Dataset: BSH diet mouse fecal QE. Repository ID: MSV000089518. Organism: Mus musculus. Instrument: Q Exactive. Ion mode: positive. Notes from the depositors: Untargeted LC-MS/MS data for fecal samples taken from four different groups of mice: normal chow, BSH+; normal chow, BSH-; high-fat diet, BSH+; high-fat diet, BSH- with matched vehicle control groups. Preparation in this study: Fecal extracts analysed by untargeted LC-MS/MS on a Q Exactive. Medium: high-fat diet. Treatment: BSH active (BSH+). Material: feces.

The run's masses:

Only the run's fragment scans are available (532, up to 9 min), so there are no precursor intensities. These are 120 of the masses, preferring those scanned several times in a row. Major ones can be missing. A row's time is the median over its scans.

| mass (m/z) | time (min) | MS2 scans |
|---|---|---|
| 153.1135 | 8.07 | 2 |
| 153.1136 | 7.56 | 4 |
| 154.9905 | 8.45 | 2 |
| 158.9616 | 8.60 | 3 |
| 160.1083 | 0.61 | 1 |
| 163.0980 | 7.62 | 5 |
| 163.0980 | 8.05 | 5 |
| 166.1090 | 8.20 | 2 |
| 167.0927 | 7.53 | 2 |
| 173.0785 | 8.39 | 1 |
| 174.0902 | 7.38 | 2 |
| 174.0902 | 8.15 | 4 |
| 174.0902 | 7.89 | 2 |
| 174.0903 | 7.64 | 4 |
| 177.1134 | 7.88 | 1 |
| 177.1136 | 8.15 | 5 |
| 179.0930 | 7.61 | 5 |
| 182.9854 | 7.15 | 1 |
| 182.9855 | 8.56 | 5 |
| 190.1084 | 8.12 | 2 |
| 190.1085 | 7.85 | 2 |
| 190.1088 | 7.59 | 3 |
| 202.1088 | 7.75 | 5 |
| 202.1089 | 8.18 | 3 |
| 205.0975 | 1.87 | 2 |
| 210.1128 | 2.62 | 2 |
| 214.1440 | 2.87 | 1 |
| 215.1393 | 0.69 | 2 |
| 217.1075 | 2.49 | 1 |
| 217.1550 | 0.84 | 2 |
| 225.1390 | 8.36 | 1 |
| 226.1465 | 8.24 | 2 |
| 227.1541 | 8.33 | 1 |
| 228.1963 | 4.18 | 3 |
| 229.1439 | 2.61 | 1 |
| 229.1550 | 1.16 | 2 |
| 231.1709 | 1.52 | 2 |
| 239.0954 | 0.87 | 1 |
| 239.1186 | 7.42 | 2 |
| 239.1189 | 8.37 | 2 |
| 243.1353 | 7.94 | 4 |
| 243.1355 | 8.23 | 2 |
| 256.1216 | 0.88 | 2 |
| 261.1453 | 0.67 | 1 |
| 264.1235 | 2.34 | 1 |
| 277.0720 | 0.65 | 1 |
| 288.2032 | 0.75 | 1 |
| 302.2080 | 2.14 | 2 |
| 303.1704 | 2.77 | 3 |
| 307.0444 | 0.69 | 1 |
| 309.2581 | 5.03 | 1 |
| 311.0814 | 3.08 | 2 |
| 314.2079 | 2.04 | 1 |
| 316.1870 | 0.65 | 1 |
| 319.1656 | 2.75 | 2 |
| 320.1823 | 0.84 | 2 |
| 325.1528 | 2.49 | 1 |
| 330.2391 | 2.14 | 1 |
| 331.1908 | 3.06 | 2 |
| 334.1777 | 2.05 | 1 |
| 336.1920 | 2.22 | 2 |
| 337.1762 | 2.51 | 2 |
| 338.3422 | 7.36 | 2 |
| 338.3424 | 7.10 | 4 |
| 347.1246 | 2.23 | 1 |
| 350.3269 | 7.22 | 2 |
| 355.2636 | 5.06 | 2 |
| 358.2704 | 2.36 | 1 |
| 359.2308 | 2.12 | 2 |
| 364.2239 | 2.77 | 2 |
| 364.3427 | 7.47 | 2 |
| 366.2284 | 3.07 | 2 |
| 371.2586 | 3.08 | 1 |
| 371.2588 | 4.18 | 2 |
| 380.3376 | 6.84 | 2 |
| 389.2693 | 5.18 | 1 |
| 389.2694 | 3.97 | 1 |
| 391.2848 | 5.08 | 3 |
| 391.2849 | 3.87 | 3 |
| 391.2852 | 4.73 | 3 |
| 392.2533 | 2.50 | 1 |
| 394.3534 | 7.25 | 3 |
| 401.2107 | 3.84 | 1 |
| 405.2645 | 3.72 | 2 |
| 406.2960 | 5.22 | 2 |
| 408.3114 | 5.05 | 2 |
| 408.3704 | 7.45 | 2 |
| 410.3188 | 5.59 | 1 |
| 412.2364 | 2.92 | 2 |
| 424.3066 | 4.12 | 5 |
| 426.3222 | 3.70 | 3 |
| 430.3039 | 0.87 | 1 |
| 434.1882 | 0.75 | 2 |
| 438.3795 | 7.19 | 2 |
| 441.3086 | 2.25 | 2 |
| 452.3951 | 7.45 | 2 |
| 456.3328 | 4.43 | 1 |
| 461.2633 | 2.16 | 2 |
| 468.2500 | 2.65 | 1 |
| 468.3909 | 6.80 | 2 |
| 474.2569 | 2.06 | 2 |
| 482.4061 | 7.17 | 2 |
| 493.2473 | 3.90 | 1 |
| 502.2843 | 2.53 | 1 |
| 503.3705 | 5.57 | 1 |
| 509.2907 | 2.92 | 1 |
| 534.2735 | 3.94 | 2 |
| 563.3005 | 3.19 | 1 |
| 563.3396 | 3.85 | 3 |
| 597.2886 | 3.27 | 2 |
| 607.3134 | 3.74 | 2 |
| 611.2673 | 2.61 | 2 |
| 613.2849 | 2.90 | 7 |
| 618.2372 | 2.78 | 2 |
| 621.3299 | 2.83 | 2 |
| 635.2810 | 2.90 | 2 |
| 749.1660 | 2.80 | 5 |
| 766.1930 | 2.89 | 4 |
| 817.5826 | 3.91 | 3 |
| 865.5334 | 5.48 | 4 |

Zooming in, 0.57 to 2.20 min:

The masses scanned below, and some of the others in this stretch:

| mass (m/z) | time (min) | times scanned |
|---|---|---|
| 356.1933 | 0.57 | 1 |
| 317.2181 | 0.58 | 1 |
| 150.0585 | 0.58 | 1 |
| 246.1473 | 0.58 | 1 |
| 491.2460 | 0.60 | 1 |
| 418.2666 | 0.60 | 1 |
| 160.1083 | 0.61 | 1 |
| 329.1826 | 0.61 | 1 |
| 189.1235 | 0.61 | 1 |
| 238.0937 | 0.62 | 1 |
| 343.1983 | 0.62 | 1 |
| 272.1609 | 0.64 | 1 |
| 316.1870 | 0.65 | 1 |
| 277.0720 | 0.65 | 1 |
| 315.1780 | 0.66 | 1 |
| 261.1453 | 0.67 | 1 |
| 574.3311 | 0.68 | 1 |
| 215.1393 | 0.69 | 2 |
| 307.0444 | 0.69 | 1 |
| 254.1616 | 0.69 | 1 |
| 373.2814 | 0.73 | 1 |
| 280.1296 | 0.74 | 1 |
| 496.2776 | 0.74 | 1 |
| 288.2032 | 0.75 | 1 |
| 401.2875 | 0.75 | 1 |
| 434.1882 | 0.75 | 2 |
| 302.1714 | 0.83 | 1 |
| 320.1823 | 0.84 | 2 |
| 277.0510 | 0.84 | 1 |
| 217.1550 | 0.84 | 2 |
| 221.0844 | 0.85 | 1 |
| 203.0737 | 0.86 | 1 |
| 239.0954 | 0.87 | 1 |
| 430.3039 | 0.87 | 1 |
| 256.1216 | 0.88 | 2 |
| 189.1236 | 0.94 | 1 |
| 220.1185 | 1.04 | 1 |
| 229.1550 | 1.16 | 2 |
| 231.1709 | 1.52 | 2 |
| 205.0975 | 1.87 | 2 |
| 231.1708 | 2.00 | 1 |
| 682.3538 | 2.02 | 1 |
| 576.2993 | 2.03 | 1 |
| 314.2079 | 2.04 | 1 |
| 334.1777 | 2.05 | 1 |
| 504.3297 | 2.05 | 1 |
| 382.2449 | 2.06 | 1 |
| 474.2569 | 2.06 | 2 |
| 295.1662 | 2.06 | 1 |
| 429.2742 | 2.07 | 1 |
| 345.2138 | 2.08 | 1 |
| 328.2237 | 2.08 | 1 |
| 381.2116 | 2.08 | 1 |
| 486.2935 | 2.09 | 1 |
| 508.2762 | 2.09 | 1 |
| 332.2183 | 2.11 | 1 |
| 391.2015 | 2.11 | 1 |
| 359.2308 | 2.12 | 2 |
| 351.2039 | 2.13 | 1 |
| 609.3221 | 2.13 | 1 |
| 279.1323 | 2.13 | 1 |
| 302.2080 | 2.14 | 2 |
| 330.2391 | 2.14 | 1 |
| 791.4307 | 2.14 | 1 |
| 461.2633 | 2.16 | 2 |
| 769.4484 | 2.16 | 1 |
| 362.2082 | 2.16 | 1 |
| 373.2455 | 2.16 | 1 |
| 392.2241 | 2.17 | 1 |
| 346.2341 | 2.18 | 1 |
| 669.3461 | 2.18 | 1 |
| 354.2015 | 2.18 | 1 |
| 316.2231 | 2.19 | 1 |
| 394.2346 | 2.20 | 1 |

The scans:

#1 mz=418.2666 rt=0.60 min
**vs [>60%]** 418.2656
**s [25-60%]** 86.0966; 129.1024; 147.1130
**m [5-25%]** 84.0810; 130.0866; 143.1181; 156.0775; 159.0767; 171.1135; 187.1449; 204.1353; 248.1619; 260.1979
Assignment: C18H36N5O6+; most likely C18H35N5O6 as [M+H]+. No structure assigned. Likely class: Polypeptides.
Assigned peaks: 418.2656 precursor | 260.1979 C12H26N3O3+ | 204.1353 C8H18N3O3+ | 187.1449 C9H19N2O2+ | 171.1135 C8H15N2O2+ | 159.0767 C6H11N2O3+ | 156.0775 C6H10N3O2+ | 147.1130 C6H15N2O2+ | 143.1181 C7H15N2O+ | 130.0866 C6H12NO2+ | 129.1024 C6H13N2O+ | 86.0966 C5H12N+ | 84.0810 C5H10N+

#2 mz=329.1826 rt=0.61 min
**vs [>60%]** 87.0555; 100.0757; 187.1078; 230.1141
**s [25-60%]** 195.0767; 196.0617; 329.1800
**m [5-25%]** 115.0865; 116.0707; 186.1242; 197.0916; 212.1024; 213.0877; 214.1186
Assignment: C14H25N4O5+; most likely C14H24N4O5 as [M+H]+. No structure assigned.
Assigned peaks: 329.1800 precursor | 230.1141 C9H16N3O4+ (loss of C5H9NO) | 214.1186 C9H16N3O3+ | 213.0877 C9H13N2O4+ | 212.1024 C9H14N3O3+ | 197.0916 C9H13N2O3+ | 195.0767 C9H11N2O3+ | 187.1078 C8H15N2O3+ | 186.1242 C8H16N3O2+ | 116.0707 C5H10NO2+ | 115.0865 C5H11N2O+ | 100.0757 C5H10NO+ | 87.0555 C3H7N2O+
Structure candidates for C14H24N4O5 [M+H]+, most likely first: Val-Asn-Pro, CC(C)C(N)C(=O)NC(CC(N)=O)C(=O)N1CCCC1C(=O)O, p=0.15 | NCCCCC(=O)NC(CC(N)=O)C(=O)N1CCCC1C(=O)O (in silico), p=0.08 | not listed, p=0.77

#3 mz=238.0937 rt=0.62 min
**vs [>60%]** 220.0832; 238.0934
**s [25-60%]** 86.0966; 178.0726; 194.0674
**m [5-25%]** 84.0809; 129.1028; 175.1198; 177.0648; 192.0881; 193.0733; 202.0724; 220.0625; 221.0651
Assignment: C9H11N5O3, [M+H]+: Biopterin or an isomer (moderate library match). CC(O)C(O)c1cnc2[nH]c(N)nc(=O)c2n1. Class: Organoheterocyclic compounds / Pteridines and derivatives.
Assigned peaks: 238.0934 precursor | 220.0832 C9H10N5O2+ (loss of H2O) | 202.0724 C9H8N5O+ (loss of 2 H2O) | 194.0674 C7H8N5O2+ (loss of C2H4O) | 192.0881 C8H10N5O+ (loss of CH2O2) | 178.0726 C7H8N5O+ (loss of C2H4O2) | 177.0648 C7H7N5O+•

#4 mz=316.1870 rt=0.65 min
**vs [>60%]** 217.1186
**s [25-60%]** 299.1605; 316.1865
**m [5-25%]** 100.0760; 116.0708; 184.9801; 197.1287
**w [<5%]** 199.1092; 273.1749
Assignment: C14H26N3O5+; most likely C14H25N3O5 as [M+H]+. No structure assigned. Likely class: Carboxylic acids and derivatives.
Assigned peaks: 316.1865 precursor | 299.1605 C14H23N2O5+ (loss of NH3) | 217.1186 C9H17N2O4+ (loss of C5H9NO) | 197.1287 C10H17N2O2+ | 116.0708 C5H10NO2+ | 100.0760 C5H10NO+

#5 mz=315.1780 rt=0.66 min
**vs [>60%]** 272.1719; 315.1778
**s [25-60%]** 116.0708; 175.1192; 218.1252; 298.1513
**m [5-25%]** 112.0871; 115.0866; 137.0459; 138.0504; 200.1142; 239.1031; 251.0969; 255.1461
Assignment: C12H23N6O4+; most likely C12H22N6O4 as [M+H]+. No structure assigned. Likely class: Polypeptides.
Assigned peaks: 315.1778 precursor | 298.1513 C12H20N5O4+ (loss of NH3) | 272.1719 C11H22N5O3+ (loss of HNCO) | 255.1461 C11H19N4O3+ (loss of CH4N2O) | 218.1252 C7H16N5O3+ (loss of C5H7NO) | 200.1142 C7H14N5O2+ | 175.1192 C6H15N4O2+ | 137.0459 C5H5N4O+ | 116.0708 C5H10NO2+ | 115.0866 C5H11N2O+ | 112.0871 C5H10N3+

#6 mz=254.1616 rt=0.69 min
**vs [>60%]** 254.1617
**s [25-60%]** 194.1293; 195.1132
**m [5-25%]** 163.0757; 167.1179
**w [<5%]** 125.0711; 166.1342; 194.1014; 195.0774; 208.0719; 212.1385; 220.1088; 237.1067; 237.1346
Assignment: The ion is C11H20N5O2+. Likely class: Carboxylic acids and derivatives.
Assigned peaks: 254.1617 precursor | 237.1346 C11H17N4O2+ (loss of NH3) | 195.1132 C10H15N2O2+ (loss of CH5N3) | 194.1293 C10H16N3O+ (loss of CH4N2O) | 167.1179 C9H15N2O+ (loss of C2H5N3O) | 166.1342 C9H16N3+ (loss of C2H4N2O2) | 125.0711 C6H9N2O+

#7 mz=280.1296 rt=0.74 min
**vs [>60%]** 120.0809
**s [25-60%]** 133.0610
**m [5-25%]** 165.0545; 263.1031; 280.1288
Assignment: The ion is C13H18N3O4+. Likely class: Carboxylic acids and derivatives.
Assigned peaks: 280.1288 precursor | 263.1031 C13H15N2O4+ (loss of NH3) | 165.0545 C9H9O3+ | 133.0610 C4H9N2O3+ | 120.0809 C8H10N+

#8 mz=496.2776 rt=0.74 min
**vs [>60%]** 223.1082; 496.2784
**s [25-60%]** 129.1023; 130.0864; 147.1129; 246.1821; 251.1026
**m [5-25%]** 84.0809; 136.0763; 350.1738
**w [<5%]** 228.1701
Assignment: C23H38N5O7+; most likely C23H37N5O7 as [M+H]+. No structure assigned. Likely class: Polypeptides.
Assigned peaks: 496.2784 precursor | 251.1026 C12H15N2O4+ | 246.1821 C11H24N3O3+ | 228.1701 C11H22N3O2+ | 223.1082 C11H15N2O3+ | 147.1129 C6H15N2O2+ | 136.0763 C8H10NO+ | 130.0864 C6H12NO2+ | 129.1023 C6H13N2O+ | 84.0809 C5H10N+
Structure candidates for C23H37N5O7 [M+H]+, most likely first: CC(C)C(NC(=O)C(Cc1ccc(O)cc1)NC(=O)C(N)CO)C(=O)NC(CCCCN)C(=O)O (in silico), p=0.21 | not listed, p=0.79

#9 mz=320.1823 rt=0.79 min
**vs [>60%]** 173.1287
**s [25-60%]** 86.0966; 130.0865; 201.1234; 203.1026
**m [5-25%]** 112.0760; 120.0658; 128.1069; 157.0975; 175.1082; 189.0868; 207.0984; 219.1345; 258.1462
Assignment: C13H26N3O6+; most likely C13H25N3O6 as [M+H]+. No structure assigned.
Assigned peaks: 219.1345 C9H19N2O4+ | 207.0984 C7H15N2O5+ | 203.1026 C8H15N2O4+ | 201.1234 C9H17N2O3+ | 189.0868 C7H13N2O4+ | 175.1082 C7H15N2O3+ | 173.1287 C8H17N2O2+ | 157.0975 C7H13N2O2+ | 130.0865 C6H12NO2+ | 128.1069 C7H14NO+ | 120.0658 C4H10NO3+ | 112.0760 C6H10NO+ | 86.0966 C5H12N+

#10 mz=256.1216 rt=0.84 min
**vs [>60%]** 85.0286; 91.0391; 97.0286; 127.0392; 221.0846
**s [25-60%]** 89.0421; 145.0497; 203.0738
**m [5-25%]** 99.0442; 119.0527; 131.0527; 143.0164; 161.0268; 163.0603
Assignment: Tentatively IPTG, CC(C)SC1OC(CO)C(O)C(O)C1O (C9H18O5S, [M+NH4]+). Likely class: Organooxygen compounds.
Assigned peaks: 221.0846 C9H17O4S+ (loss of H2O + NH3) | 203.0738 C9H15O3S+ (loss of 2 H2O + NH3) | 163.0603 C6H11O5+ | 161.0268 C6H9O3S+ | 145.0497 C6H9O4+ | 143.0164 C6H7O2S+ | 131.0527 C6H11OS+ | 127.0392 C6H7O3+ | 119.0527 C5H11OS+ | 99.0442 C5H7O2+ | 97.0286 C5H5O2+ | 91.0391 C3H7O3+ | 89.0421 C4H9S+ | 85.0286 C4H5O2+
Structure candidates for C9H18O5S [M+NH4]+, most likely first: IPTG, CC(C)SC1OC(CO)C(O)C(O)C1O, p=0.59 | 2-(hydroxymethyl)-6-propylsulfanyloxane-3,4,5-triol, CCCSC1OC(CO)C(O)C(O)C1O, p=0.11 | CC(C)SC1OC(C(O)CO)C(O)C1O, p=0.04 | CCCSC1OC(C(O)CO)C(O)C1O, p=0.03 | not listed, p=0.23

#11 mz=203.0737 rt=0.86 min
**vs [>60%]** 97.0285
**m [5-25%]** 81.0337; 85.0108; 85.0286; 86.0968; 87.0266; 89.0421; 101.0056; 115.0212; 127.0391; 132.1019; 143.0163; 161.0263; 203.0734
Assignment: Elutes with scan 10, and together they fit one molecule, C9H18O5S, as [M+NH4]+ there and [M+H-2H2O]+ here. The ion is then C9H15O3S+.
Assigned peaks: 203.0734 precursor | 161.0263 C6H9O3S+ (loss of C3H6) | 143.0163 C6H7O2S+ (loss of C3H8O) | 127.0391 C6H7O3+ (loss of C3H8S) | 115.0212 C5H7OS+ (loss of C4H8O2) | 101.0056 C4H5OS+ | 97.0285 C5H5O2+ | 89.0421 C4H9S+ | 87.0266 C4H7S+ | 85.0286 C4H5O2+ | 85.0108 C4H5S+ | 81.0337 C5H5O+
Structure candidates, most likely first: IPTG, CC(C)SC1OC(CO)C(O)C(O)C1O as [M+H-2H2O]+, p=0.13 | CC(C)SC1C2OCC(O2)C(O)C1O as [M+H-H2O]+, p=0.07 | CC(C)SC1OC(C(O)CO)C(O)C1O as [M+H-2H2O]+, p=0.06 | 6-(hydroxymethyl)-5-propan-2-ylsulfanyloxane-2,3,4-triol, CC(C)SC1C(CO)OC(O)C(O)C1O as [M+H-2H2O]+, p=0.05 | not listed, p=0.69

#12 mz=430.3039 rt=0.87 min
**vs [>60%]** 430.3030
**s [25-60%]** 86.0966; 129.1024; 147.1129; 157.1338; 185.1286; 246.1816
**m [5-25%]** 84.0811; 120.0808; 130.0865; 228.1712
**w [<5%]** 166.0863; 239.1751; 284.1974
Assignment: C20H40N5O5+; most likely C20H39N5O5 as [M+H]+. No structure assigned. Likely class: Polypeptides.
Assigned peaks: 430.3030 precursor | 284.1974 C14H26N3O3+ | 246.1816 C11H24N3O3+ | 239.1751 C13H23N2O2+ | 228.1712 C11H22N3O2+ | 185.1286 C9H17N2O2+ | 166.0863 C9H12NO2+ | 157.1338 C8H17N2O+ | 147.1129 C6H15N2O2+ | 130.0865 C6H12NO2+ | 129.1024 C6H13N2O+ | 120.0808 C8H10N+ | 86.0966 C5H12N+ | 84.0811 C5H10N+
Structure candidates for C20H39N5O5 [M+H]+, most likely first: CC(C)CC(NC(=O)C(C)N)C(=O)NC(C(=O)NC(CCCCN)C(=O)O)C(C)C (in silico), p=0.08 | CCC(C)C(NC(=O)C(C)N)C(=O)NC(C(=O)NC(CCCCN)C(=O)O)C(C)C (in silico), p=0.05 | not listed, p=0.87

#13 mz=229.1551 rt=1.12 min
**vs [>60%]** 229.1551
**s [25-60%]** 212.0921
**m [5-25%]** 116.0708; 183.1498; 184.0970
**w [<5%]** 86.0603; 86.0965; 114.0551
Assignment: C11H21N2O3+; most likely C11H20N2O3 as [M+H]+. No structure assigned.

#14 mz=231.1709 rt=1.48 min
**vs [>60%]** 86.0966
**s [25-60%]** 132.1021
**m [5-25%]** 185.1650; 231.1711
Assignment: C11H23N2O3+; most likely C11H22N2O3 as [M+H]+. No structure assigned. Likely class: Carboxylic acids and derivatives.
Assigned peaks: 231.1711 precursor | 185.1650 C10H21N2O+ (loss of CH2O2) | 132.1021 C6H14NO2+ (loss of C5H9NO) | 86.0966 C5H12N+
Structure candidates for C11H22N2O3 [M+H]+, most likely first: Valylleucine, CC(C)CC(NC(=O)C(N)C(C)C)C(=O)O, p=0.25 | ValylIsoleucine, CCC(C)C(NC(=O)C(N)C(C)C)C(=O)O, p=0.11 | Leucylvaline, CC(C)CC(N)C(=O)NC(C(=O)O)C(C)C, p=0.04 | not listed, p=0.60

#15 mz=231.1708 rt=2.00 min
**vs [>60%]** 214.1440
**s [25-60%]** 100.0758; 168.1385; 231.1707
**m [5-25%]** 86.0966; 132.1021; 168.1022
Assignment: [M+H]+ of C11H22N2O3; a weak lead is 2-(5-aminopentanoylamino)-4-methylpentanoic acid, CC(C)CC(NC(=O)CCCCN)C(=O)O or something close to it. Likely class: Carboxylic acids and derivatives.
Assigned peaks: 231.1707 precursor | 214.1440 C11H20NO3+ (loss of NH3) | 168.1385 C10H18NO+ (loss of CH5NO2) | 168.1022 C9H14NO2+ | 132.1021 C6H14NO2+ (loss of C5H9NO) | 100.0758 C5H10NO+ | 86.0966 C5H12N+

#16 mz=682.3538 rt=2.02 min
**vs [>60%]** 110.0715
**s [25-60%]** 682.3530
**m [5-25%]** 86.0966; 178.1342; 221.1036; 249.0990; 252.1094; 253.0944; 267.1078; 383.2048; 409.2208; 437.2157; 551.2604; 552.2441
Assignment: C29H48N9O10+; most likely C29H47N9O10 as [M+H]+. No structure assigned. Likely class: Polypeptides.
Assigned peaks: 682.3530 precursor | 437.2157 C19H29N6O6+ | 409.2208 C18H29N6O5+ | 383.2048 C16H27N6O5+ | 267.1078 C10H19O8+ | 252.1094 C10H14N5O3+ | 249.0990 C11H13N4O3+ | 221.1036 C10H13N4O2+ | 178.1342 C10H16N3+ | 110.0715 C5H8N3+ | 86.0966 C5H12N+

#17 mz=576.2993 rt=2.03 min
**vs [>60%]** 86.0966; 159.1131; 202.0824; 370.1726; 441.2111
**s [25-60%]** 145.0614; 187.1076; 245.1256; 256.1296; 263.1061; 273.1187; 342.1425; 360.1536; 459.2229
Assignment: By mass alone: 159.1131 C7H15N2O2+, 145.0614 C5H9N2O3+, 86.0966 C5H12N+.

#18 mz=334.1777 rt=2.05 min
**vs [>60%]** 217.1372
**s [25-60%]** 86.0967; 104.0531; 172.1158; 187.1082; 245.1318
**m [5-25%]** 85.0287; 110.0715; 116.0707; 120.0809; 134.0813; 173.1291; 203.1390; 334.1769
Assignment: Best ion formula, uncertain: C17H24N3O4+. This scan alone may not settle the call. Some main peaks are unassigned, so the spectrum may be mixed.

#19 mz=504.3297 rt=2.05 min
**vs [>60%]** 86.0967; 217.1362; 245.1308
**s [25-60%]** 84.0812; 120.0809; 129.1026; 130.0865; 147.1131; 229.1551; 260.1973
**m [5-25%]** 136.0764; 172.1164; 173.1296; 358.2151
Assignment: By mass alone: 147.1131 C6H15N2O2+, 136.0764 C8H10NO+, 130.0865 C6H12NO2+, 129.1026 C6H13N2O+, 120.0809 C8H10N+, 86.0967 C5H12N+, 84.0812 C5H10N+. Commonly read as 120.0809 (phenylalanine immonium), 86.0967 (leucine or isoleucine immonium), 84.0812 (lysine or pipecolate immonium), though other structures fit.

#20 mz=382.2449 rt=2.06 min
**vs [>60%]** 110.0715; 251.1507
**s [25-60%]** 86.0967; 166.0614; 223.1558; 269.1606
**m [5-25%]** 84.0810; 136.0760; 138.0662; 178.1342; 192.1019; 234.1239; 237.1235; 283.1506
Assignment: C18H32N5O4+; most likely C18H31N5O4 as [M+H]+. No structure assigned. Likely class: Polypeptides.
Assigned peaks: 269.1606 C12H21N4O3+ | 251.1507 C12H19N4O2+ | 237.1235 C12H17N2O3+ | 234.1239 C12H16N3O2+ | 223.1558 C11H19N4O+ | 192.1019 C11H14NO2+ | 178.1342 C10H16N3+ | 166.0614 C7H8N3O2+ | 138.0662 C6H8N3O+ | 136.0760 C8H10NO+ | 110.0715 C5H8N3+ | 86.0967 C5H12N+ | 84.0810 C5H10N+
Structure candidates for C18H31N5O4 [M+H]+, most likely first: CC(C)CC(N)C(=O)NC(Cc1cnc[nH]1)C(=O)NC(CC(C)C)C(=O)O, p=0.15 | CCC(C)C(NC(=O)C(Cc1cnc[nH]1)NC(=O)C(N)CC(C)C)C(=O)O, p=0.09 | CCC(C)C(N)C(=O)NC(Cc1cnc[nH]1)C(=O)NC(CC(C)C)C(=O)O, p=0.05 | CCC(C)C(N)C(=O)NC(Cc1cnc[nH]1)C(=O)NC(C(=O)O)C(C)CC, p=0.04 | not listed, p=0.67

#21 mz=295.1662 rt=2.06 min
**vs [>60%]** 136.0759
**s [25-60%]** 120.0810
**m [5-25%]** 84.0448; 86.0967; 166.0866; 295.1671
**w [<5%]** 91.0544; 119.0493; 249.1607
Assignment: H-Tyr-Leu-OH, C15H22N2O4, [M+H]+, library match (level 2). SMILES CC(C)CC(NC(=O)C(N)Cc1ccc(O)cc1)C(=O)O No standard was run, so an isomer is possible. Belongs to Carboxylic acids and derivatives.
Assigned peaks: 295.1671 precursor | 249.1607 C14H21N2O2+ (loss of CH2O2) | 166.0866 C9H12NO2+ | 136.0759 C8H10NO+ | 120.0810 C8H10N+ | 119.0493 C8H7O+ | 91.0544 C7H7+ | 86.0967 C5H12N+ | 84.0448 C4H6NO+

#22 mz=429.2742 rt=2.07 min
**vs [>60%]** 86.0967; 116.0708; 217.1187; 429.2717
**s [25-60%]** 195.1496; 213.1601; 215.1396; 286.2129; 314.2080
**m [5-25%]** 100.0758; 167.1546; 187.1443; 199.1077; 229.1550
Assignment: By mass alone: 167.1546 C10H19N2+, 116.0708 C5H10NO2+, 100.0758 C5H10NO+, 86.0967 C5H12N+. Commonly read as 86.0967 (leucine or isoleucine immonium), though other structures fit. Formula candidates: C25H37N2O4+, score 0.45.

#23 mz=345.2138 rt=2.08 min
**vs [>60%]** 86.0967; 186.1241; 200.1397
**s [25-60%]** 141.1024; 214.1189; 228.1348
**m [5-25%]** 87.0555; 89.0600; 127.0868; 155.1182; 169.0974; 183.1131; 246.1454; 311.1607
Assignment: C15H29N4O5+; most likely C15H28N4O5 as [M+H]+. No structure assigned.
Assigned peaks: 246.1454 C10H20N3O4+ (loss of C5H9NO) | 228.1348 C10H18N3O3+ | 214.1189 C9H16N3O3+ | 200.1397 C9H18N3O2+ | 186.1241 C8H16N3O2+ | 183.1131 C9H15N2O2+ | 169.0974 C8H13N2O2+ | 155.1182 C8H15N2O+ | 141.1024 C7H13N2O+ | 127.0868 C6H11N2O+ | 89.0600 C4H9O2+ | 87.0555 C3H7N2O+ | 86.0967 C5H12N+

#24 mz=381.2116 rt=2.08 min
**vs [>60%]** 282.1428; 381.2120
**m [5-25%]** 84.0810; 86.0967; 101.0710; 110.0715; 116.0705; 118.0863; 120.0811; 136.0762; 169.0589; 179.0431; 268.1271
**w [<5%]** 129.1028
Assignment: [M+Na]+ of C16H30N4O5; a weak lead is Leu-Gln-Val, CC(C)CC(N)C(=O)NC(CCC(N)=O)C(=O)NC(C(=O)O)C(C)C or something close to it. This ion alone may not settle the call.
Assigned peaks: 381.2120 precursor | 282.1428 C11H21N3NaO4+ (loss of C5H9NO) | 268.1271 C10H19N3NaO4+ | 179.0431 C6H8N2NaO3+ | 169.0589 C5H10N2NaO3+ | 136.0762 C8H10NO+ | 129.1028 C6H13N2O+ | 120.0811 C8H10N+ | 118.0863 C5H12NO2+ | 116.0705 C5H10NO2+ | 110.0715 C5H8N3+ | 101.0710 C4H9N2O+ | 86.0967 C5H12N+ | 84.0810 C5H10N+

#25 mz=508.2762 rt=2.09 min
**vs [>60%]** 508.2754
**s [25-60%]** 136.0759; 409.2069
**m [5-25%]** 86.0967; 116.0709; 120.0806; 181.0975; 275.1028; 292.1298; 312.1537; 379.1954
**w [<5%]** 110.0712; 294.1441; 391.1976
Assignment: C22H39N5NaO7+; most likely C22H39N5O7 as [M+Na]+. No structure assigned. Likely class: Polypeptides. This scan alone may not settle the call.
Assigned peaks: 508.2754 precursor | 409.2069 C17H30N4NaO6+ (loss of C5H9NO) | 391.1976 C19H27N4O5+ | 379.1954 C16H28N4NaO5+ | 312.1537 C12H23N3NaO5+ | 292.1298 C14H18N3O4+ | 275.1028 C14H15N2O4+ | 181.0975 C9H13N2O2+ | 136.0759 C8H10NO+ | 120.0806 C8H10N+ | 116.0709 C5H10NO2+ | 110.0712 C5H8N3+ | 86.0967 C5H12N+

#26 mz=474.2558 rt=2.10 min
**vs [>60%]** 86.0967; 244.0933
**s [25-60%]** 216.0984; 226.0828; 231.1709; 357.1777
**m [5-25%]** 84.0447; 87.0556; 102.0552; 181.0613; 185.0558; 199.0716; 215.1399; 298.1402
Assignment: Best ion formula, uncertain: C20H36N5O8+.
Assigned peaks: 357.1777 C15H25N4O6+ | 298.1402 C13H20N3O5+ | 244.0933 C9H14N3O5+ | 231.1709 C11H23N2O3+ | 226.0828 C9H12N3O4+ | 216.0984 C8H14N3O4+ | 215.1399 C10H19N2O3+ | 199.0716 C8H11N2O4+ | 185.0558 C7H9N2O4+ | 181.0613 C8H9N2O3+ | 102.0552 C4H8NO2+ | 87.0556 C3H7N2O+ | 86.0967 C5H12N+ | 84.0447 C4H6NO+
Structure candidates for C20H35N5O8 [M+H]+, most likely first: CC(C)CC(NC(=O)C(CCC(=O)O)NC(=O)C(N)CC(N)=O)C(=O)NC(C(=O)O)C(C)C (in silico), p=0.07 | CCC(C)C(NC(=O)C(CCC(=O)O)NC(=O)C(N)CC(N)=O)C(=O)NC(C(=O)O)C(C)C (in silico), p=0.03 | not listed, p=0.90

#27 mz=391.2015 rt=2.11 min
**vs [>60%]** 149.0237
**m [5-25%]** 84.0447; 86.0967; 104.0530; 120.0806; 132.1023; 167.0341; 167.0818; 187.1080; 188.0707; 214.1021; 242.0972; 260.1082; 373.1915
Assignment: By mass alone: 167.0818 C8H11N2O2+, 132.1023 C6H14NO2+, 120.0806 C8H10N+, 86.0967 C5H12N+, 84.0447 C4H6NO+. Commonly read as 86.0967 (leucine or isoleucine immonium), though other structures fit. Formula candidates: C16H31N4O5S+, score 0.45; C24H27N2O3+, score 0.39.

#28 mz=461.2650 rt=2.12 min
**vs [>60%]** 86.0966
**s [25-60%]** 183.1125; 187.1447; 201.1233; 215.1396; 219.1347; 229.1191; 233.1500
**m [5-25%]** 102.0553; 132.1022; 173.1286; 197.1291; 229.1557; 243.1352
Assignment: Formula candidates: C25H37N2O6+, score 0.87. Top candidate: [M+H]+ of C25H36N2O6. Under C25H37N2O6+: fragments: 243.1352 C11H19N2O4+, 233.1500 C10H21N2O4+, 229.1557 C11H21N2O3+, 229.1191 C10H17N2O4+, 219.1347 C9H19N2O4+, 215.1396 C10H19N2O3+, 201.1233 C9H17N2O3+, 197.1291 C10H17N2O2+, 187.1447 C9H19N2O2+, 183.1125 C9H15N2O2+, 173.1286 C8H17N2O2+, 132.1022 C6H14NO2+, 102.0553 C4H8NO2+, 86.0966 C5H12N+.

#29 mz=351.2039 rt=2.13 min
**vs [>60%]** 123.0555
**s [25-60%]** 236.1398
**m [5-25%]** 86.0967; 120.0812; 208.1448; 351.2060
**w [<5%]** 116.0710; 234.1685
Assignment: C17H27N4O4+; most likely C17H26N4O4 as [M+H]+. No structure assigned. Likely class: Carboxylic acids and derivatives.
Assigned peaks: 351.2060 precursor | 236.1398 C12H18N3O2+ | 208.1448 C11H18N3O+ | 123.0555 C6H7N2O+ | 120.0812 C8H10N+ | 116.0710 C5H10NO2+ | 86.0967 C5H12N+

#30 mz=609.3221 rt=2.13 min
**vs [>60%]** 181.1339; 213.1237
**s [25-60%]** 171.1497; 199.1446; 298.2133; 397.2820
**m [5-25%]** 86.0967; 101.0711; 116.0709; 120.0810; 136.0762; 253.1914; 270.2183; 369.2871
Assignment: Best ion formula, uncertain: C26H46N6NaO9+. This ion alone may not settle the call.
Assigned peaks: 298.2133 C15H28N3O3+ | 270.2183 C14H28N3O2+ | 253.1914 C14H25N2O2+ | 213.1237 C10H17N2O3+ | 199.1446 C10H19N2O2+ | 181.1339 C10H17N2O+ | 171.1497 C9H19N2O+ | 136.0762 C8H10NO+ | 120.0810 C8H10N+ | 116.0709 C5H10NO2+ | 101.0711 C4H9N2O+ | 86.0967 C5H12N+

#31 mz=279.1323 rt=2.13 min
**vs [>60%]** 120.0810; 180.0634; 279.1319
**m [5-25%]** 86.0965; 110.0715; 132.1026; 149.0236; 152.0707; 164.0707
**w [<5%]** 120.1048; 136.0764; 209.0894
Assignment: Best ion formula, uncertain: C12H20N2NaO4+. This scan alone may not settle the call.
Assigned peaks: 279.1319 precursor | 209.0894 C8H14N2NaO3+ (loss of C4H6O) | 180.0634 C7H11NNaO3+ (loss of C5H9NO) | 164.0707 C9H10NO2+ | 152.0707 C8H10NO2+ | 149.0236 C8H5O3+ | 136.0764 C8H10NO+ | 132.1026 C6H14NO2+ | 120.0810 C8H10N+ | 86.0965 C5H12N+

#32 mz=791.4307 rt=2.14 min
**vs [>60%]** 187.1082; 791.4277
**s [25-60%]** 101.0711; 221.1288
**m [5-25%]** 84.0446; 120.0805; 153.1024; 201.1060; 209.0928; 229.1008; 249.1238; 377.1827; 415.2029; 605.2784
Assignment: By mass alone: 153.1024 C8H13N2O+, 120.0805 C8H10N+, 101.0711 C4H9N2O+, 84.0446 C4H6NO+. Commonly read as 84.0446 (glutamate or glutamine fragment), though other structures fit.

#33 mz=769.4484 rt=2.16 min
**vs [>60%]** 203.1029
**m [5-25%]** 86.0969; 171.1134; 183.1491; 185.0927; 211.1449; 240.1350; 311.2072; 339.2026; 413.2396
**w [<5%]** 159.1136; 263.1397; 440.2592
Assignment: By mass alone: 171.1134 C8H15N2O2+, 86.0969 C5H12N+.

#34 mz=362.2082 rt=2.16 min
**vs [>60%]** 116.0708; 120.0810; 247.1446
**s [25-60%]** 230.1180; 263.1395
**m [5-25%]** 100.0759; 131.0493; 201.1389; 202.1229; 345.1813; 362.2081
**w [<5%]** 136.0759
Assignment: [M+H]+ of C19H27N3O4; a weak lead is Val-Phe-Pro, CC(C)C(N)C(=O)NC(Cc1ccccc1)C(=O)N1CCCC1C(=O)O or something close to it. Likely class: Carboxylic acids and derivatives.
Assigned peaks: 362.2081 precursor | 345.1813 C19H25N2O4+ (loss of NH3) | 263.1395 C14H19N2O3+ (loss of C5H9NO) | 247.1446 C14H19N2O2+ | 230.1180 C14H16NO2+ | 202.1229 C13H16NO+ | 201.1389 C13H17N2+ | 136.0759 C8H10NO+ | 131.0493 C9H7O+ | 120.0810 C8H10N+ | 116.0708 C5H10NO2+ | 100.0759 C5H10NO+

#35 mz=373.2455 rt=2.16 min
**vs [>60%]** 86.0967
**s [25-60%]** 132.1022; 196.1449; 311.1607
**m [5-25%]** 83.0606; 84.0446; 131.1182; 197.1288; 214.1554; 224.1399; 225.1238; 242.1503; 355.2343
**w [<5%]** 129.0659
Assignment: [M+H]+ of C17H32N4O5; a weak lead is Gln-Leu-Ile, CCC(C)C(NC(=O)C(CC(C)C)NC(=O)C(N)CCC(N)=O)C(=O)O or something close to it.
Assigned peaks: 355.2343 C17H31N4O4+ (loss of H2O) | 242.1503 C11H20N3O3+ | 225.1238 C11H17N2O3+ | 224.1399 C11H18N3O2+ | 214.1554 C10H20N3O2+ | 197.1288 C10H17N2O2+ | 196.1449 C10H18N3O+ | 132.1022 C6H14NO2+ | 131.1182 C6H15N2O+ | 129.0659 C5H9N2O2+ | 86.0967 C5H12N+ | 84.0446 C4H6NO+ | 83.0606 C4H7N2+

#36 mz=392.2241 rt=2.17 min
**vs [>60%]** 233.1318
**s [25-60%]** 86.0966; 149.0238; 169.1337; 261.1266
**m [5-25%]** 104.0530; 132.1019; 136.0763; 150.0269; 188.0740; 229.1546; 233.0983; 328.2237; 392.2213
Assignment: C17H34N3O5S+; most likely C17H33N3O5S as [M+H]+. No structure assigned. Likely class: Polypeptides.
Assigned peaks: 392.2213 precursor | 328.2237 C16H30N3O4+ (loss of CH4OS) | 261.1266 C11H21N2O3S+ | 233.1318 C10H21N2O2S+ | 229.1546 C11H21N2O3+ | 188.0740 C8H14NO2S+ | 169.1337 C9H17N2O+ | 149.0238 C8H5O3+ | 136.0763 C8H10NO+ | 132.1019 C6H14NO2+ | 104.0530 C4H10NS+ | 86.0966 C5H12N+

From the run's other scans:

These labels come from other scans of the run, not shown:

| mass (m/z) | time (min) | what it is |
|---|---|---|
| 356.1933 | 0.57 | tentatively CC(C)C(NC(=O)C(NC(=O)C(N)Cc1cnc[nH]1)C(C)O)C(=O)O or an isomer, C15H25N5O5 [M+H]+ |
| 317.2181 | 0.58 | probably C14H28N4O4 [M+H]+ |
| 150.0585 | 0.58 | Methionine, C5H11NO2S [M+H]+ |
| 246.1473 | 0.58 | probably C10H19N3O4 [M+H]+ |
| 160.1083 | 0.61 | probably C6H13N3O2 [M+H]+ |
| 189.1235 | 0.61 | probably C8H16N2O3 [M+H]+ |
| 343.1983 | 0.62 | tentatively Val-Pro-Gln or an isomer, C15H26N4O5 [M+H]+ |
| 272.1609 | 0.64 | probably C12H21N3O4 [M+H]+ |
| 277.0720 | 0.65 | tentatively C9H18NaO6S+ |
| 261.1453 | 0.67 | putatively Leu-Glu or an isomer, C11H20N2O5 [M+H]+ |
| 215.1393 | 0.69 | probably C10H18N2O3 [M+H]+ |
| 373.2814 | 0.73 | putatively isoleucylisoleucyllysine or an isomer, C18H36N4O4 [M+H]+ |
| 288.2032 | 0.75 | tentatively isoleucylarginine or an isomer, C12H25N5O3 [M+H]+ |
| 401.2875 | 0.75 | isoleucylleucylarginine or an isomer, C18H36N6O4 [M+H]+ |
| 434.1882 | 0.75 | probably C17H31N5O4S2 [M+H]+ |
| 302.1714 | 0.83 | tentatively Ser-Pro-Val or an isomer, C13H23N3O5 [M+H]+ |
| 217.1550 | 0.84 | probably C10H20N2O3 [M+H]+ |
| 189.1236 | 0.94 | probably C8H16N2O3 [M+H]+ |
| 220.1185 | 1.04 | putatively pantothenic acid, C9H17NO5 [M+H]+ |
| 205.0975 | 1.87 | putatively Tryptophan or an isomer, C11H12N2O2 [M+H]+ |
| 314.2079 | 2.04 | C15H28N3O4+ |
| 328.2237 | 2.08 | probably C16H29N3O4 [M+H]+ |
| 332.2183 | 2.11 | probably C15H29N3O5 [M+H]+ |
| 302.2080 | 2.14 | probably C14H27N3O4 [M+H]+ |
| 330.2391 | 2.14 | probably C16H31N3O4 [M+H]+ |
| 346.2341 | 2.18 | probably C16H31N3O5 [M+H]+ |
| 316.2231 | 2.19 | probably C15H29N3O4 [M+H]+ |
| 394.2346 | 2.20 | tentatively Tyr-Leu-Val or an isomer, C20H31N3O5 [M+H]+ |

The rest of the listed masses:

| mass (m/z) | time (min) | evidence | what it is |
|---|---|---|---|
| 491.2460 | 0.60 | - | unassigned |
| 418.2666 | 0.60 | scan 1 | probably C18H35N5O6 [M+H]+ |
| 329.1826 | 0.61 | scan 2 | probably C14H24N4O5 [M+H]+ |
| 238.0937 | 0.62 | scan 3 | tentatively Biopterin or an isomer, C9H11N5O3 [M+H]+ |
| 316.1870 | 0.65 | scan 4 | probably C14H25N3O5 [M+H]+ |
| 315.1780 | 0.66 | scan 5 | probably C12H22N6O4 [M+H]+ |
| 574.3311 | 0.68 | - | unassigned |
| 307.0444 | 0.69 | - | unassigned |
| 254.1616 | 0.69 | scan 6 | C11H20N5O2+ |
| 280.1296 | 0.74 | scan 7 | C13H18N3O4+ |
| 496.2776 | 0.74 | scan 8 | probably C23H37N5O7 [M+H]+ |
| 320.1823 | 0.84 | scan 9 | probably C13H25N3O6 [M+H]+ |
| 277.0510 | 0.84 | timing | probably [M+K]+ of the molecule that gives 256.1216 (tentatively IPTG), usually a lab contaminant |
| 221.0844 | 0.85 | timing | probably [M+H-H2O]+ of the molecule that gives 256.1216 (tentatively IPTG), usually a lab contaminant |
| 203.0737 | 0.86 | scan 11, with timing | probably [M+H-2H2O]+ of the molecule that gives 256.1216 (tentatively IPTG), usually a lab contaminant |
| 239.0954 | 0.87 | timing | probably [M+H]+ of the molecule that gives 256.1216 (tentatively IPTG), usually a lab contaminant |
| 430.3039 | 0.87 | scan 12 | probably C20H39N5O5 [M+H]+ |
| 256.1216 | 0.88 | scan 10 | tentatively IPTG, C9H18O5S [M+NH4]+, usually a lab contaminant |
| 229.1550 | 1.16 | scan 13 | probably C11H20N2O3 [M+H]+ |
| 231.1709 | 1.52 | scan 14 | probably C11H22N2O3 [M+H]+ |
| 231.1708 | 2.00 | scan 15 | tentatively 2-(5-aminopentanoylamino)-4-methylpentanoic acid or an isomer, C11H22N2O3 [M+H]+ |
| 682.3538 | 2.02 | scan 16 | probably C29H47N9O10 [M+H]+ |
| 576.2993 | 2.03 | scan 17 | unassigned |
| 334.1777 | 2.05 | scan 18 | tentatively C17H24N3O4+ (the spectrum may be mixed) |
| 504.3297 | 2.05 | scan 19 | unassigned |
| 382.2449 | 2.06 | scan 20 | probably C18H31N5O4 [M+H]+ |
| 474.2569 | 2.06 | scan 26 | tentatively C20H36N5O8+ |
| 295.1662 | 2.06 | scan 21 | putatively H-Tyr-Leu-OH or an isomer, C15H22N2O4 [M+H]+ |
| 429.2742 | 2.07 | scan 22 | unassigned |
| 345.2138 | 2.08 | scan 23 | probably C15H28N4O5 [M+H]+ |
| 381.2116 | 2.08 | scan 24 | tentatively Leu-Gln-Val or an isomer, C16H30N4O5 [M+Na]+ |
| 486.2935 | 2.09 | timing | probably [M+H]+ of the molecule that gives 508.2762 (C22H39N5O7) |
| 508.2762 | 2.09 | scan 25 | probably C22H39N5O7 [M+Na]+ |
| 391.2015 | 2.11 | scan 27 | unassigned |
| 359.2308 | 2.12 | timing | probably [M+H]+ of the molecule that gives 381.2116 (tentatively Leu-Gln-Val or an isomer) |
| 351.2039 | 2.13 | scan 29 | probably C17H26N4O4 [M+H]+ |
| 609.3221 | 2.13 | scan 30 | tentatively C26H46N6NaO9+ |
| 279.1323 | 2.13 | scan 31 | tentatively C12H20N2NaO4+ |
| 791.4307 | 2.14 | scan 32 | unassigned |
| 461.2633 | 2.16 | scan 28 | unassigned |
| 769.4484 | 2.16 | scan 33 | unassigned |
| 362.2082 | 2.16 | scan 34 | tentatively Val-Phe-Pro or an isomer, C19H27N3O4 [M+H]+ |
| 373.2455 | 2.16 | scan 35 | tentatively Gln-Leu-Ile or an isomer, C17H32N4O5 [M+H]+ |
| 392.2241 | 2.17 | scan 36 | probably C17H33N3O5S [M+H]+ |
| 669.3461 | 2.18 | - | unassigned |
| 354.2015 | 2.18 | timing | probably [M+Na]+ of the molecule that gives 332.2183 (C15H29N3O5) |

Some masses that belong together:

- At 0.88 min, 5 masses probably come from one molecule, tentatively IPTG (C9H18O5S), usually a lab contaminant: 256.1216 [M+NH4]+, 239.0954 [M+H]+, 277.0510 [M+K]+, 221.0844 [M+H-H2O]+ and 203.0737 [M+H-2H2O]+.
- At 2.08 min, 2 masses probably come from one molecule, tentatively Leu-Gln-Val or an isomer (C16H30N4O5): 381.2116 [M+Na]+ and 359.2308 [M+H]+.
- At 2.09 min, 2 masses probably come from one molecule, C22H39N5O7: 508.2762 [M+Na]+ and 486.2935 [M+H]+.
- At 2.11 min, 2 masses probably come from one molecule, C15H29N3O5: 332.2183 [M+H]+ and 354.2015 [M+Na]+.